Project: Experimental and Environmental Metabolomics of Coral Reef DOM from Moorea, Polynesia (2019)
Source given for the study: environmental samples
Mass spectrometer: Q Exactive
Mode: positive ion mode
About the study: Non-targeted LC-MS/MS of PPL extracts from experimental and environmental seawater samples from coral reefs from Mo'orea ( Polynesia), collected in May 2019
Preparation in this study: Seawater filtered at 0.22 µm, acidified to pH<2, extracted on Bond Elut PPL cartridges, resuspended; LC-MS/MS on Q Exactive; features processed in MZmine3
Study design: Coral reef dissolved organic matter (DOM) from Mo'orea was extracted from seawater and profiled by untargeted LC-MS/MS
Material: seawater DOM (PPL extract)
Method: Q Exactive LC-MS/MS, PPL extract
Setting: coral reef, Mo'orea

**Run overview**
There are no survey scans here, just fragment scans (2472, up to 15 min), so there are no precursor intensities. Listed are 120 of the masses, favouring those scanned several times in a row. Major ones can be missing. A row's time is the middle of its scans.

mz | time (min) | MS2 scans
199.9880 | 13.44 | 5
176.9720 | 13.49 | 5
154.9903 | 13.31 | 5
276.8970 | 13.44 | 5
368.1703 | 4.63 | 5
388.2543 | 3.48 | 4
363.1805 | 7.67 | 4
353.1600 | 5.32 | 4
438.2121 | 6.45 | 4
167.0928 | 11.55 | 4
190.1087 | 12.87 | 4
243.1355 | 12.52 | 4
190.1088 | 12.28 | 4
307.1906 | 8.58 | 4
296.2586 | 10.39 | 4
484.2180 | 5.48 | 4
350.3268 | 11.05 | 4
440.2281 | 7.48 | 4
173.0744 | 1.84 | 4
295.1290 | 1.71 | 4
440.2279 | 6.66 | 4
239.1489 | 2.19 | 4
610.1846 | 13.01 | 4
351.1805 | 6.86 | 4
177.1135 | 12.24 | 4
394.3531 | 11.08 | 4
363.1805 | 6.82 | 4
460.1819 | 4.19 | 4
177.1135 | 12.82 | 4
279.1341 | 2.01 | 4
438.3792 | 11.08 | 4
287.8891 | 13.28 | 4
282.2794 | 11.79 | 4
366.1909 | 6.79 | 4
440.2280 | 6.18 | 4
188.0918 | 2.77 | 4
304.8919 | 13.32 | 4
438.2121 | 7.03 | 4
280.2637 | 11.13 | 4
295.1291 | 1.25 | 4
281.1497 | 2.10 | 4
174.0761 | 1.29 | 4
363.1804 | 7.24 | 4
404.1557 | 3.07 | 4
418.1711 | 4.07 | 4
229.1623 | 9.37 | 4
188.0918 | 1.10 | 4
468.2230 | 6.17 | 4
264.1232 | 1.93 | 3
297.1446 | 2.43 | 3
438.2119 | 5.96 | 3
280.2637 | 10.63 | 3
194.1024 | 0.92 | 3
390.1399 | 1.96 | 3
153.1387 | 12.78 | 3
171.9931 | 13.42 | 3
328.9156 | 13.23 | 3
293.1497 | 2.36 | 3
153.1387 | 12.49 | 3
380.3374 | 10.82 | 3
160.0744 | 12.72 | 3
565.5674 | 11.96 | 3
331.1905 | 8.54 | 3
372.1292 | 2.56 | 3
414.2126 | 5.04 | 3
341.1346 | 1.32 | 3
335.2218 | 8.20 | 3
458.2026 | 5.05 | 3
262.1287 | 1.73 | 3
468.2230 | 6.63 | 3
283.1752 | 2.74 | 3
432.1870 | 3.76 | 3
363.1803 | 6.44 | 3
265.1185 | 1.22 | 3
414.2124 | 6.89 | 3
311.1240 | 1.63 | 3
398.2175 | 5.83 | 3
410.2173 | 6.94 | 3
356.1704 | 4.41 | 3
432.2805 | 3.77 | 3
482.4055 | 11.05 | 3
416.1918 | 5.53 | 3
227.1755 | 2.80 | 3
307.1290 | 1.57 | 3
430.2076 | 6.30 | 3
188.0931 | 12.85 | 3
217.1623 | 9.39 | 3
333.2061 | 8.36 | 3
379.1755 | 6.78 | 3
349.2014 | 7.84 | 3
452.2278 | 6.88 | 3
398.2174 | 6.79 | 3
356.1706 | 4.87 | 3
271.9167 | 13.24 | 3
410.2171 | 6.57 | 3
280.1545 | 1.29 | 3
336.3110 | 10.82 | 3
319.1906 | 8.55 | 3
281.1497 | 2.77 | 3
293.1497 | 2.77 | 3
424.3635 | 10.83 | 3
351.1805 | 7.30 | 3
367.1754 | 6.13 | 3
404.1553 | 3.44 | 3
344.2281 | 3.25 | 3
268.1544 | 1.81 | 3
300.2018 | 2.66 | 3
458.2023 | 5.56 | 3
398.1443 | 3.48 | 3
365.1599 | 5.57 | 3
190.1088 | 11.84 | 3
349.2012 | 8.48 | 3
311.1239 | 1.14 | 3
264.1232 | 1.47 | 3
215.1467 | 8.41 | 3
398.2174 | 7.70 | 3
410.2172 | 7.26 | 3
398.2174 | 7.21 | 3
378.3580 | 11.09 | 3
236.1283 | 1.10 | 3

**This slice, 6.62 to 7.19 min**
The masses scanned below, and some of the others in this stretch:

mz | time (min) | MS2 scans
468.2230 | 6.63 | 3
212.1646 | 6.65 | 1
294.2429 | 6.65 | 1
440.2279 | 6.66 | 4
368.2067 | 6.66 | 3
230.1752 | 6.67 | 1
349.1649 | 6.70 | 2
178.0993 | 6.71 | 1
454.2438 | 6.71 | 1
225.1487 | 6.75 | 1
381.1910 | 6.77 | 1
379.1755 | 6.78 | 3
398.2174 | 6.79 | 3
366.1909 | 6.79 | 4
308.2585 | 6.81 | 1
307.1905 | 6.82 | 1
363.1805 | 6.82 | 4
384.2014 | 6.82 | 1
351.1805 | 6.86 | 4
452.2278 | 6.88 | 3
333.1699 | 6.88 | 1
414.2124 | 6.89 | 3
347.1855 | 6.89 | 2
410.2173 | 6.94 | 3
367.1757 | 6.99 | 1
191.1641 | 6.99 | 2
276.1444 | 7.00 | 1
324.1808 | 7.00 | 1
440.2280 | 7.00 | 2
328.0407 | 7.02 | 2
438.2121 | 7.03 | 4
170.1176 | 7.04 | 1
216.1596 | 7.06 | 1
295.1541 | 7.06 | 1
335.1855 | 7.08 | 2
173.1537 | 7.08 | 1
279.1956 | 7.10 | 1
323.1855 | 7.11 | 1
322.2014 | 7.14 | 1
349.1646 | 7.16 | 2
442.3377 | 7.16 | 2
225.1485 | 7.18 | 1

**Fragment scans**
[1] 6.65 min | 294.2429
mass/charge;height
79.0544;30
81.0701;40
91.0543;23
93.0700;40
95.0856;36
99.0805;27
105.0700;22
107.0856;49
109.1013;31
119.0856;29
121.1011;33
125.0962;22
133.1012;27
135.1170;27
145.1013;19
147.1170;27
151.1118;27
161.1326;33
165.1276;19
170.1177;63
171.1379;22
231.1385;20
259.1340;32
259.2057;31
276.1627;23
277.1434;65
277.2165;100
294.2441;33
Composition C18H32NO2+; not identified further.
Peak formulas, by exact mass: 294.2441 precursor; 277.2165 C18H29O2+; 259.2057 C18H27O+; 171.1379 C10H19O2+; 170.1177 C9H16NO2+; 165.1276 C11H17O+; 161.1326 C12H17+; 151.1118 C10H15O+; 147.1170 C11H15+; 145.1013 C11H13+; 135.1170 C10H15+; 133.1012 C10H13+; 125.0962 C8H13O+; 121.1011 C9H13+; 119.0856 C9H11+; 109.1013 C8H13+; 107.0856 C8H11+; 105.0700 C8H9+; 99.0805 C6H11O+; 95.0856 C7H11+; 93.0700 C7H9+; 91.0543 C7H7+; 81.0701 C6H9+; 79.0544 C6H7+

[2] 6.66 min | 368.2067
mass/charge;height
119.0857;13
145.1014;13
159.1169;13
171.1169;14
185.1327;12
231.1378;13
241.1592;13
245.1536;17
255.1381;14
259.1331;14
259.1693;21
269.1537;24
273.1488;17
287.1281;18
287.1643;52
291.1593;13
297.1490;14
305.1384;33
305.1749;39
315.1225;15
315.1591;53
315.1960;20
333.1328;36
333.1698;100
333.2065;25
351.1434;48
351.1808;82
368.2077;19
Ion C19H30NO6+, likely [M+NH4]+ of C19H26O6; structure open.
Peak formulas, by exact mass: 368.2077 precursor; 351.1808 C19H27O6+; 333.1698 C19H25O5+; 315.1591 C19H23O4+; 305.1749 C18H25O4+; 305.1384 C17H21O5+; 297.1490 C19H21O3+; 291.1593 C17H23O4+; 287.1643 C18H23O3+; 287.1281 C17H19O4+; 273.1488 C17H21O3+; 269.1537 C18H21O2+; 259.1693 C17H23O2+; 259.1331 C16H19O3+; 255.1381 C17H19O2+; 245.1536 C16H21O2+; 241.1592 C17H21O+; 231.1378 C15H19O2+; 185.1327 C14H17+; 171.1169 C13H15+; 159.1169 C12H15+; 145.1014 C11H13+; 119.0857 C9H11+

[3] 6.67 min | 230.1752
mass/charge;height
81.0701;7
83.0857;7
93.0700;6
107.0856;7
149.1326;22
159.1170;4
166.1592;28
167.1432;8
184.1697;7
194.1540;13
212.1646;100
Ion C12H24NO3+, likely [M+H]+ of C12H23NO3; structure open. Class: Fatty Acyls.
Ranked candidates for C12H23NO3 [M+H]+: 21% 12-amino-12-oxododecanoic acid, NC(=O)CCCCCCCCCCC(=O)O (in silico); 79% something else
Peak formulas, by exact mass: 212.1646 C12H22NO2+; 194.1540 C12H20NO+; 184.1697 C11H22NO+; 167.1432 C11H19O+; 166.1592 C11H20N+; 159.1170 C12H15+; 149.1326 C11H17+; 107.0856 C8H11+; 93.0700 C7H9+; 83.0857 C6H11+; 81.0701 C6H9+

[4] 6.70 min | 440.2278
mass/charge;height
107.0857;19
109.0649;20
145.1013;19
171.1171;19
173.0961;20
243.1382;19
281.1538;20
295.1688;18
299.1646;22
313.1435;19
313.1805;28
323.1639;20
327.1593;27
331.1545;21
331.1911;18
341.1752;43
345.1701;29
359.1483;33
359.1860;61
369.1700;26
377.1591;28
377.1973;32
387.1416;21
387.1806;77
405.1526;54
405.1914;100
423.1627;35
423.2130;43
Ion C22H34NO8+, likely [M+NH4]+ of C22H30O8; structure open.
Peak formulas, by exact mass: 405.1914 C22H29O7+; 387.1806 C22H27O6+; 377.1973 C21H29O6+; 377.1591 C20H25O7+; 369.1700 C22H25O5+; 359.1860 C21H27O5+; 359.1483 C20H23O6+; 345.1701 C20H25O5+; 341.1752 C21H25O4+; 331.1911 C20H27O4+; 331.1545 C19H23O5+; 327.1593 C20H23O4+; 323.1639 C21H23O3+; 313.1805 C20H25O3+; 313.1435 C19H21O4+; 299.1646 C19H23O3+; 295.1688 C20H23O2+; 281.1538 C19H21O2+; 243.1382 C16H19O2+; 173.0961 C12H13O+; 171.1171 C13H15+; 145.1013 C11H13+; 109.0649 C7H9O+; 107.0857 C8H11+

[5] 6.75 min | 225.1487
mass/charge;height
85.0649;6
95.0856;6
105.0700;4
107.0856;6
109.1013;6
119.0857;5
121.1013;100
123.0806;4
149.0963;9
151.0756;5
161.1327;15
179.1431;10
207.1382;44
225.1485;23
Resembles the [M+H]+ spectrum of 2-Methyl-3-methoxy-4-phenylbutyric acid (COC(Cc1ccccc1)C(C)C(=O)O, m/z 209.1172); the precursor differs by +CH4. That gives C13H20O3 ([M+H]+). The scaffold is a hypothesis.
Peak formulas, by exact mass: 225.1485 precursor; 207.1382 C13H19O2+; 179.1431 C12H19O+; 161.1327 C12H17+; 149.0963 C10H13O+; 123.0806 C8H11O+; 121.1013 C9H13+; 119.0857 C9H11+; 109.1013 C8H13+; 107.0856 C8H11+; 105.0700 C8H9+; 95.0856 C7H11+; 85.0649 C5H9O+

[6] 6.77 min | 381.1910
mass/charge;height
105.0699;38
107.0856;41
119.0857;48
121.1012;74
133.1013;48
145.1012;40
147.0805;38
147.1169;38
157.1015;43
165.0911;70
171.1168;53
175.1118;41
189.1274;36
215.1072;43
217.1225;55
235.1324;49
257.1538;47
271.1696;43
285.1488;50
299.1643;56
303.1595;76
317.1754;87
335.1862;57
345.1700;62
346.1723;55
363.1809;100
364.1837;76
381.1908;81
Composition C20H29O7+; not identified further.
Peak formulas, by exact mass: 381.1908 precursor; 363.1809 C20H27O6+; 345.1700 C20H25O5+; 335.1862 C19H27O5+; 317.1754 C19H25O4+; 303.1595 C18H23O4+; 299.1643 C19H23O3+; 285.1488 C18H21O3+; 271.1696 C18H23O2+; 257.1538 C17H21O2+; 235.1324 C14H19O3+; 217.1225 C14H17O2+; 215.1072 C14H15O2+; 189.1274 C13H17O+; 175.1118 C12H15O+; 171.1168 C13H15+; 165.0911 C10H13O2+; 157.1015 C12H13+; 147.1169 C11H15+; 147.0805 C10H11O+; 145.1012 C11H13+; 133.1013 C10H13+; 121.1012 C9H13+; 119.0857 C9H11+; 107.0856 C8H11+; 105.0699 C8H9+

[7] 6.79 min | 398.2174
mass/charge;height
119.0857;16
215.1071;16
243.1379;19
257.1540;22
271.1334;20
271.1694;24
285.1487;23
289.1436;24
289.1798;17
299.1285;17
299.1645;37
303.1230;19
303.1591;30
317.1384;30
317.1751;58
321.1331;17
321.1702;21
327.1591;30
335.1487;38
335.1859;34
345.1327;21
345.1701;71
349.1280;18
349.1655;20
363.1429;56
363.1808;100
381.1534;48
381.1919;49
Ion C20H32NO7+, likely [M+NH4]+ of C20H28O7; structure open.
Peak formulas, by exact mass: 381.1919 C20H29O7+; 363.1808 C20H27O6+; 349.1655 C19H25O6+; 345.1701 C20H25O5+; 335.1859 C19H27O5+; 335.1487 C18H23O6+; 327.1591 C20H23O4+; 321.1702 C18H25O5+; 321.1331 C17H21O6+; 317.1751 C19H25O4+; 317.1384 C18H21O5+; 303.1591 C18H23O4+; 303.1230 C17H19O5+; 299.1645 C19H23O3+; 299.1285 C18H19O4+; 289.1798 C18H25O3+; 289.1436 C17H21O4+; 285.1487 C18H21O3+; 271.1694 C18H23O2+; 271.1334 C17H19O3+; 257.1540 C17H21O2+; 215.1071 C14H15O2+; 119.0857 C9H11+

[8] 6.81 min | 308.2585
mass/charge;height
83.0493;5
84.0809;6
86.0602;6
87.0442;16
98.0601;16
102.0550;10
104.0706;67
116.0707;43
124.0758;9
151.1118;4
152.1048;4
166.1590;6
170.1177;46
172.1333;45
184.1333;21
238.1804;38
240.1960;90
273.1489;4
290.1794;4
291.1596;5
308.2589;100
Composition C19H34NO2+; not identified further.
Peak formulas, by exact mass: 308.2589 precursor; 240.1960 C14H26NO2+; 238.1804 C14H24NO2+; 184.1333 C10H18NO2+; 172.1333 C9H18NO2+; 170.1177 C9H16NO2+; 166.1590 C11H20N+; 151.1118 C10H15O+; 124.0758 C7H10NO+; 116.0707 C5H10NO2+; 104.0706 C4H10NO2+; 102.0550 C4H8NO2+; 98.0601 C5H8NO+; 87.0442 C4H7O2+; 86.0602 C4H8NO+; 84.0809 C5H10N+; 83.0493 C5H7O+

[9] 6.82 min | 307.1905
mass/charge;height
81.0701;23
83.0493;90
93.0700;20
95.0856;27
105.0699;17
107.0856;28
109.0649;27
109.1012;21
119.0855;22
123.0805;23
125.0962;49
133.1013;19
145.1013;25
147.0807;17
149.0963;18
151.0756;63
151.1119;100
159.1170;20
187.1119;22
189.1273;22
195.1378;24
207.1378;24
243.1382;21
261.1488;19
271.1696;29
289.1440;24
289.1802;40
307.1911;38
Composition C18H27O4+; not identified further.
Peak formulas, by exact mass: 307.1911 precursor; 289.1802 C18H25O3+; 271.1696 C18H23O2+; 261.1488 C16H21O3+; 243.1382 C16H19O2+; 207.1378 C13H19O2+; 195.1378 C12H19O2+; 189.1273 C13H17O+; 187.1119 C13H15O+; 159.1170 C12H15+; 151.1119 C10H15O+; 151.0756 C9H11O2+; 149.0963 C10H13O+; 147.0807 C10H11O+; 145.1013 C11H13+; 133.1013 C10H13+; 125.0962 C8H13O+; 123.0805 C8H11O+; 119.0855 C9H11+; 109.1012 C8H13+; 109.0649 C7H9O+; 107.0856 C8H11+; 105.0699 C8H9+; 95.0856 C7H11+; 93.0700 C7H9+; 83.0493 C5H7O+; 81.0701 C6H9+

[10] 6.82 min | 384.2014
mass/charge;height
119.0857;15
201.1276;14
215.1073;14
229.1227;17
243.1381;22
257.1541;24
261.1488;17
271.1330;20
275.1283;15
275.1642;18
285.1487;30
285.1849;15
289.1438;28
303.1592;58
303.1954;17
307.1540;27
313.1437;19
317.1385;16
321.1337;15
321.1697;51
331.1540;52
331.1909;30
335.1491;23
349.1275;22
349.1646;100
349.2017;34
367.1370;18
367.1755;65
Ion C19H30NO7+, likely [M+NH4]+ of C19H26O7; structure open.
Peak formulas, by exact mass: 367.1755 C19H27O7+; 349.1646 C19H25O6+; 335.1491 C18H23O6+; 331.1540 C19H23O5+; 321.1697 C18H25O5+; 321.1337 C17H21O6+; 317.1385 C18H21O5+; 313.1437 C19H21O4+; 307.1540 C17H23O5+; 303.1592 C18H23O4+; 289.1438 C17H21O4+; 285.1487 C18H21O3+; 275.1642 C17H23O3+; 275.1283 C16H19O4+; 271.1330 C17H19O3+; 261.1488 C16H21O3+; 257.1541 C17H21O2+; 243.1381 C16H19O2+; 201.1276 C14H17O+; 119.0857 C9H11+

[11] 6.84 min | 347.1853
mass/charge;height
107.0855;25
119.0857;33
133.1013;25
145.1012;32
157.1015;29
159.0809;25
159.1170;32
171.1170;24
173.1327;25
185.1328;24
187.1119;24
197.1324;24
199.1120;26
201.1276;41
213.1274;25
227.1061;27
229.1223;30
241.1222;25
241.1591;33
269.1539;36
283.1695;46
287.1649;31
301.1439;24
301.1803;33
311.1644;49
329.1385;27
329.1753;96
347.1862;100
Composition C20H27O5+; not identified further.
Peak formulas, by exact mass: 347.1862 precursor; 329.1753 C20H25O4+; 311.1644 C20H23O3+; 301.1803 C19H25O3+; 301.1439 C18H21O4+; 287.1649 C18H23O3+; 283.1695 C19H23O2+; 269.1539 C18H21O2+; 241.1591 C17H21O+; 241.1222 C16H17O2+; 229.1223 C15H17O2+; 227.1061 C15H15O2+; 213.1274 C15H17O+; 201.1276 C14H17O+; 199.1120 C14H15O+; 197.1324 C15H17+; 187.1119 C13H15O+; 185.1328 C14H17+; 173.1327 C13H17+; 171.1170 C13H15+; 159.1170 C12H15+; 159.0809 C11H11O+; 157.1015 C12H13+; 145.1012 C11H13+; 133.1013 C10H13+; 119.0857 C9H11+; 107.0855 C8H11+

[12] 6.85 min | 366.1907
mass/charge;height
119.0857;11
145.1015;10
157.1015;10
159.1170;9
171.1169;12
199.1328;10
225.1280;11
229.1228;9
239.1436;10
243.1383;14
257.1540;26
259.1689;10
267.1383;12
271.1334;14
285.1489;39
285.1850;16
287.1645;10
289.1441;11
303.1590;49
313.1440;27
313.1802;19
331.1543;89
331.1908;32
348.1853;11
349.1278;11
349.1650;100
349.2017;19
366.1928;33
Ion C19H28NO6+, likely [M+NH4]+ of C19H24O6; structure open.
Peak formulas, by exact mass: 366.1928 precursor; 349.1650 C19H25O6+; 331.1543 C19H23O5+; 313.1440 C19H21O4+; 303.1590 C18H23O4+; 289.1441 C17H21O4+; 287.1645 C18H23O3+; 285.1489 C18H21O3+; 271.1334 C17H19O3+; 267.1383 C18H19O2+; 259.1689 C17H23O2+; 257.1540 C17H21O2+; 243.1383 C16H19O2+; 239.1436 C17H19O+; 229.1228 C15H17O2+; 225.1280 C16H17O+; 199.1328 C11H19O3+; 171.1169 C13H15+; 159.1170 C12H15+; 157.1015 C12H13+; 145.1015 C11H13+; 119.0857 C9H11+

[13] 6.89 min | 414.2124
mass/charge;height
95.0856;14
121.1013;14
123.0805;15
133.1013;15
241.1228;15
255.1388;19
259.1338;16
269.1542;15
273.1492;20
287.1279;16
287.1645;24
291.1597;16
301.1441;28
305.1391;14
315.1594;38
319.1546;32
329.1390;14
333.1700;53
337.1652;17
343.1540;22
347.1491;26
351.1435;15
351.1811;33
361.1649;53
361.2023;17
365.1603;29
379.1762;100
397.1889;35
Ion C20H32NO8+, likely [M+NH4]+ of C20H28O8; structure open.
Peak formulas, by exact mass: 379.1762 C20H27O7+; 365.1603 C19H25O7+; 361.1649 C20H25O6+; 351.1811 C19H27O6+; 351.1435 C18H23O7+; 347.1491 C19H23O6+; 343.1540 C20H23O5+; 337.1652 C18H25O6+; 333.1700 C19H25O5+; 329.1390 C19H21O5+; 319.1546 C18H23O5+; 315.1594 C19H23O4+; 305.1391 C17H21O5+; 301.1441 C18H21O4+; 291.1597 C17H23O4+; 287.1645 C18H23O3+; 287.1279 C17H19O4+; 273.1492 C17H21O3+; 269.1542 C18H21O2+; 255.1388 C17H19O2+; 133.1013 C10H13+; 123.0805 C8H11O+; 121.1013 C9H13+; 95.0856 C7H11+

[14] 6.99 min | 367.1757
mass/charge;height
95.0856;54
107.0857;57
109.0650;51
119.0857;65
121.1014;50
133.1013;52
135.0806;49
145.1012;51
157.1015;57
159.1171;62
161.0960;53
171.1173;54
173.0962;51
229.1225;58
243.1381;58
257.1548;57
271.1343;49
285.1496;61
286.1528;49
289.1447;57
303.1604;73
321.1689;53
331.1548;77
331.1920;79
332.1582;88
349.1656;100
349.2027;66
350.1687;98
Ion C19H27O7+, likely [M+H]+ of C19H26O7; structure open.
Peak formulas, by exact mass: 349.1656 C19H25O6+; 331.1548 C19H23O5+; 285.1496 C18H21O3+; 243.1381 C16H19O2+; 229.1225 C15H17O2+; 173.0962 C12H13O+; 171.1173 C13H15+; 161.0960 C11H13O+; 159.1171 C12H15+; 157.1015 C12H13+; 145.1012 C11H13+; 135.0806 C9H11O+; 133.1013 C10H13+; 121.1014 C9H13+; 119.0857 C9H11+; 109.0650 C7H9O+; 107.0857 C8H11+; 95.0856 C7H11+

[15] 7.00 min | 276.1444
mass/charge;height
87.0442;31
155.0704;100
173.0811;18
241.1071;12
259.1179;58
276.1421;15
Composition C12H22NO6+; not identified further.
Peak formulas, by exact mass: 276.1421 precursor; 259.1179 C12H19O6+; 241.1071 C12H17O5+; 173.0811 C8H13O4+; 155.0704 C8H11O3+; 87.0442 C4H7O2+

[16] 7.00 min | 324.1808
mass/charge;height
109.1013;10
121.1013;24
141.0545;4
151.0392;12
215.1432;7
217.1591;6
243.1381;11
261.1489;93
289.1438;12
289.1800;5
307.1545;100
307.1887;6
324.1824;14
Ion C17H26NO5+, likely [M+NH4]+ of C17H22O5; structure open.
Peak formulas, by exact mass: 324.1824 precursor; 307.1545 C17H23O5+; 289.1438 C17H21O4+; 261.1489 C16H21O3+; 243.1381 C16H19O2+; 217.1591 C15H21O+; 215.1432 C15H19O+; 151.0392 C8H7O3+; 141.0545 C7H9O3+; 121.1013 C9H13+; 109.1013 C8H13+

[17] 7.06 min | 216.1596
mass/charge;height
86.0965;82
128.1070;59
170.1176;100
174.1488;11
[M+H]+ of C11H21NO3: Ethyl 3-(N-butylacetamido)propionate, CCCCN(CCC(=O)OCC)C(C)=O. Class: Carboxylic acids and derivatives.
Ranked candidates for C11H21NO3 [M+H]+: 96% Ethyl 3-(N-butylacetamido)propionate, CCCCN(CCC(=O)OCC)C(C)=O; 4% something else
Peak formulas, by exact mass: 174.1488 C9H20NO2+; 170.1176 C9H16NO2+; 128.1070 C7H14NO+ (*CN(CCCC)C(C)=O); 86.0965 C5H12N+

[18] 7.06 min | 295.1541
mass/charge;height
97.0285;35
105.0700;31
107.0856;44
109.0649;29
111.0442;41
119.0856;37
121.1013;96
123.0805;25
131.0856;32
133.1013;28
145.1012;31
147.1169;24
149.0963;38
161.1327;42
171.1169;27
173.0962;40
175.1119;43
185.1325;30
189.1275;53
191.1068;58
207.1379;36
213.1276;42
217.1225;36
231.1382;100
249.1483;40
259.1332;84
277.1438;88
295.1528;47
Ion C16H23O5+, likely [M+H]+ of C16H22O5; structure open.
Peak formulas, by exact mass: 295.1528 precursor; 277.1438 C16H21O4+; 259.1332 C16H19O3+; 249.1483 C15H21O3+; 231.1382 C15H19O2+; 217.1225 C14H17O2+; 213.1276 C15H17O+; 207.1379 C13H19O2+; 191.1068 C12H15O2+; 189.1275 C13H17O+; 185.1325 C14H17+; 175.1119 C12H15O+; 173.0962 C12H13O+; 171.1169 C13H15+; 161.1327 C12H17+; 149.0963 C10H13O+; 147.1169 C11H15+; 145.1012 C11H13+; 133.1013 C10H13+; 131.0856 C10H11+; 123.0805 C8H11O+; 121.1013 C9H13+; 119.0856 C9H11+; 111.0442 C6H7O2+; 109.0649 C7H9O+; 107.0856 C8H11+; 105.0700 C8H9+; 97.0285 C5H5O2+

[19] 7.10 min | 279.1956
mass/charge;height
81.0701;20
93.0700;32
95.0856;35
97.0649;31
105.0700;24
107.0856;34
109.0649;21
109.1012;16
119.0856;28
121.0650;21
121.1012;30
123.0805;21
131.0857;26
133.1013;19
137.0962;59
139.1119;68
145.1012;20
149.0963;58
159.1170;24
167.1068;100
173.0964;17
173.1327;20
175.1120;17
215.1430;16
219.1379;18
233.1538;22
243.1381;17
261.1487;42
Composition C17H27O3+; not identified further.
Peak formulas, by exact mass: 233.1538 C15H21O2+; 219.1379 C14H19O2+; 215.1430 C15H19O+; 175.1120 C12H15O+; 173.1327 C13H17+; 167.1068 C10H15O2+; 159.1170 C12H15+; 149.0963 C10H13O+; 145.1012 C11H13+; 139.1119 C9H15O+; 137.0962 C9H13O+; 133.1013 C10H13+; 131.0857 C10H11+; 123.0805 C8H11O+; 121.1012 C9H13+; 121.0650 C8H9O+; 119.0856 C9H11+; 109.1012 C8H13+; 109.0649 C7H9O+; 107.0856 C8H11+; 105.0700 C8H9+; 97.0649 C6H9O+; 95.0856 C7H11+; 93.0700 C7H9+; 81.0701 C6H9+

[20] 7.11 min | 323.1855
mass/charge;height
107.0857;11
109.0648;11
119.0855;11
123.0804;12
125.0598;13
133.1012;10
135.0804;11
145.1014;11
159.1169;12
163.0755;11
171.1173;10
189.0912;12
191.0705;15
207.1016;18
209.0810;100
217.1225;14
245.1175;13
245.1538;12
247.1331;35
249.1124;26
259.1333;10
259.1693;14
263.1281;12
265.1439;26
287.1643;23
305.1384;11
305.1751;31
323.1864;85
Composition C18H27O5+; not identified further.
Peak formulas, by exact mass: 323.1864 precursor; 305.1751 C18H25O4+; 287.1643 C18H23O3+; 265.1439 C15H21O4+; 263.1281 C15H19O4+; 259.1693 C17H23O2+; 259.1333 C16H19O3+; 249.1124 C14H17O4+; 247.1331 C15H19O3+; 245.1538 C16H21O2+; 245.1175 C15H17O3+; 217.1225 C14H17O2+; 209.0810 C11H13O4+; 207.1016 C12H15O3+; 191.0705 C11H11O3+; 189.0912 C12H13O2+; 171.1173 C13H15+; 163.0755 C10H11O2+; 159.1169 C12H15+; 145.1014 C11H13+; 135.0804 C9H11O+; 133.1012 C10H13+; 125.0598 C7H9O2+; 123.0804 C8H11O+; 119.0855 C9H11+; 109.0648 C7H9O+; 107.0857 C8H11+

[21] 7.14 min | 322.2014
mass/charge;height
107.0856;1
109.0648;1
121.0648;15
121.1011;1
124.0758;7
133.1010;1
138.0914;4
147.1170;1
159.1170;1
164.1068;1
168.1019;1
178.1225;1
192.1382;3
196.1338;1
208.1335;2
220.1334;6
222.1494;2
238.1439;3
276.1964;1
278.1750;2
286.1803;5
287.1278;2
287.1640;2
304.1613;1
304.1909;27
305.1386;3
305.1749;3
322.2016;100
Composition C18H28NO4+; not identified further.
Peak formulas, by exact mass: 322.2016 precursor; 305.1749 C18H25O4+; 304.1909 C18H26NO3+; 287.1640 C18H23O3+; 286.1803 C18H24NO2+; 278.1750 C16H24NO3+; 276.1964 C17H26NO2+; 238.1439 C13H20NO3+; 222.1494 C13H20NO2+; 220.1334 C13H18NO2+; 208.1335 C12H18NO2+; 196.1338 C11H18NO2+; 192.1382 C12H18NO+; 178.1225 C11H16NO+; 168.1019 C9H14NO2+; 164.1068 C10H14NO+; 159.1170 C12H15+; 147.1170 C11H15+; 138.0914 C8H12NO+; 133.1010 C10H13+; 124.0758 C7H10NO+; 121.1011 C9H13+; 121.0648 C8H9O+; 109.0648 C7H9O+; 107.0856 C8H11+

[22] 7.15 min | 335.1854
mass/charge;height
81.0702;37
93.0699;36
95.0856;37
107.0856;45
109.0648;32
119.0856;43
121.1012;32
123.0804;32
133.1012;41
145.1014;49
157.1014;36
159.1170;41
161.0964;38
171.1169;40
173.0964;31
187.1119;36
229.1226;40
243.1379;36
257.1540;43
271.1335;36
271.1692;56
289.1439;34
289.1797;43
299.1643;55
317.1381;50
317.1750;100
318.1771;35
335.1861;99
Composition C19H27O5+; not identified further.
Peak formulas, by exact mass: 335.1861 precursor; 317.1750 C19H25O4+; 299.1643 C19H23O3+; 289.1797 C18H25O3+; 289.1439 C17H21O4+; 271.1692 C18H23O2+; 271.1335 C17H19O3+; 257.1540 C17H21O2+; 243.1379 C16H19O2+; 229.1226 C15H17O2+; 187.1119 C13H15O+; 173.0964 C12H13O+; 171.1169 C13H15+; 161.0964 C11H13O+; 159.1170 C12H15+; 157.1014 C12H13+; 145.1014 C11H13+; 133.1012 C10H13+; 123.0804 C8H11O+; 121.1012 C9H13+; 119.0856 C9H11+; 109.0648 C7H9O+; 107.0856 C8H11+; 95.0856 C7H11+; 93.0699 C7H9+; 81.0702 C6H9+

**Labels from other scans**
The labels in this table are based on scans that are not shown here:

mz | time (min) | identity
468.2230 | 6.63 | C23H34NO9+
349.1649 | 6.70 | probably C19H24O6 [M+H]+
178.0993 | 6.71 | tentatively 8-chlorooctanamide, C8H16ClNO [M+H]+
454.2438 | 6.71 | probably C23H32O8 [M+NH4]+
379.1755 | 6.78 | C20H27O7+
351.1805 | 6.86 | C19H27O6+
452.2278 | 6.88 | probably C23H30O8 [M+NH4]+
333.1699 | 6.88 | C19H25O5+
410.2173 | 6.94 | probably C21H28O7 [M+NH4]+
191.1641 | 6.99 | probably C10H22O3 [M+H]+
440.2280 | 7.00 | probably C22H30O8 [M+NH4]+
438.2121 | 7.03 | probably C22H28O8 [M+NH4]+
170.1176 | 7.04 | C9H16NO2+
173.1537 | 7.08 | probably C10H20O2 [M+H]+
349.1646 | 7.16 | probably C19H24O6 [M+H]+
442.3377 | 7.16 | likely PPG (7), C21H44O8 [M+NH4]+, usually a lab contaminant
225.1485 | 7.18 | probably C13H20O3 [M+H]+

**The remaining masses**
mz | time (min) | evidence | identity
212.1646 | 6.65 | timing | probably [M+H-H2O]+ of the molecule that gives 230.1752 (C12H23NO3)
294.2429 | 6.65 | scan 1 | C18H32NO2+
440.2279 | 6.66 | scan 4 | probably C22H30O8 [M+NH4]+
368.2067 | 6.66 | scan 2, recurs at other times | probably C19H26O6 [M+NH4]+ (perhaps background, or a peak's tail)
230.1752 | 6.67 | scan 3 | probably C12H23NO3 [M+H]+
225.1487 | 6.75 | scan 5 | probably C13H20O3 [M+H]+
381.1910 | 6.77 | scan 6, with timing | probably [M+H]+ of the molecule that gives 398.2174 (C20H28O7)
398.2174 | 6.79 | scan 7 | probably C20H28O7 [M+NH4]+
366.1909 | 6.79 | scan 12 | probably C19H24O6 [M+NH4]+
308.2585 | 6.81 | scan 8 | C19H34NO2+
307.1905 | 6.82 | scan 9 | C18H27O4+
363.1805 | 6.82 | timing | probably [M+H-H2O]+ of the molecule that gives 398.2174 (C20H28O7)
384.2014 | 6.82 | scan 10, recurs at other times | probably C19H26O7 [M+NH4]+ (perhaps background, or a peak's tail)
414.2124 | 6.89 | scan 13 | probably C20H28O8 [M+NH4]+
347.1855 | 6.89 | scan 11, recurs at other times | C20H27O5+ (perhaps background, or a peak's tail)
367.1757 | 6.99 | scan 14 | probably C19H26O7 [M+H]+
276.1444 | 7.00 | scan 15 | C12H22NO6+
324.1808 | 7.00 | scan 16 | probably C17H22O5 [M+NH4]+
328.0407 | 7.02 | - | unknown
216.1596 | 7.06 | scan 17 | Ethyl 3-(N-butylacetamido)propionate, C11H21NO3 [M+H]+
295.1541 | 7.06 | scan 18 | probably C16H22O5 [M+H]+
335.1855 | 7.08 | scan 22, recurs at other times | C19H27O5+ (perhaps background, or a peak's tail)
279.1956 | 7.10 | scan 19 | C17H27O3+
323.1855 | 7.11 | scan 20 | C18H27O5+
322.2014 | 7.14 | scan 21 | C18H28NO4+

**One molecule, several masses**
- At 6.67 min, 2 masses probably come from one molecule, C12H23NO3: 230.1752 [M+H]+ and 212.1646 [M+H-H2O]+.
- At 6.79 min, 3 masses probably come from one molecule, C20H28O7: 398.2174 [M+NH4]+, 381.1910 [M+H]+ and 363.1805 [M+H-H2O]+.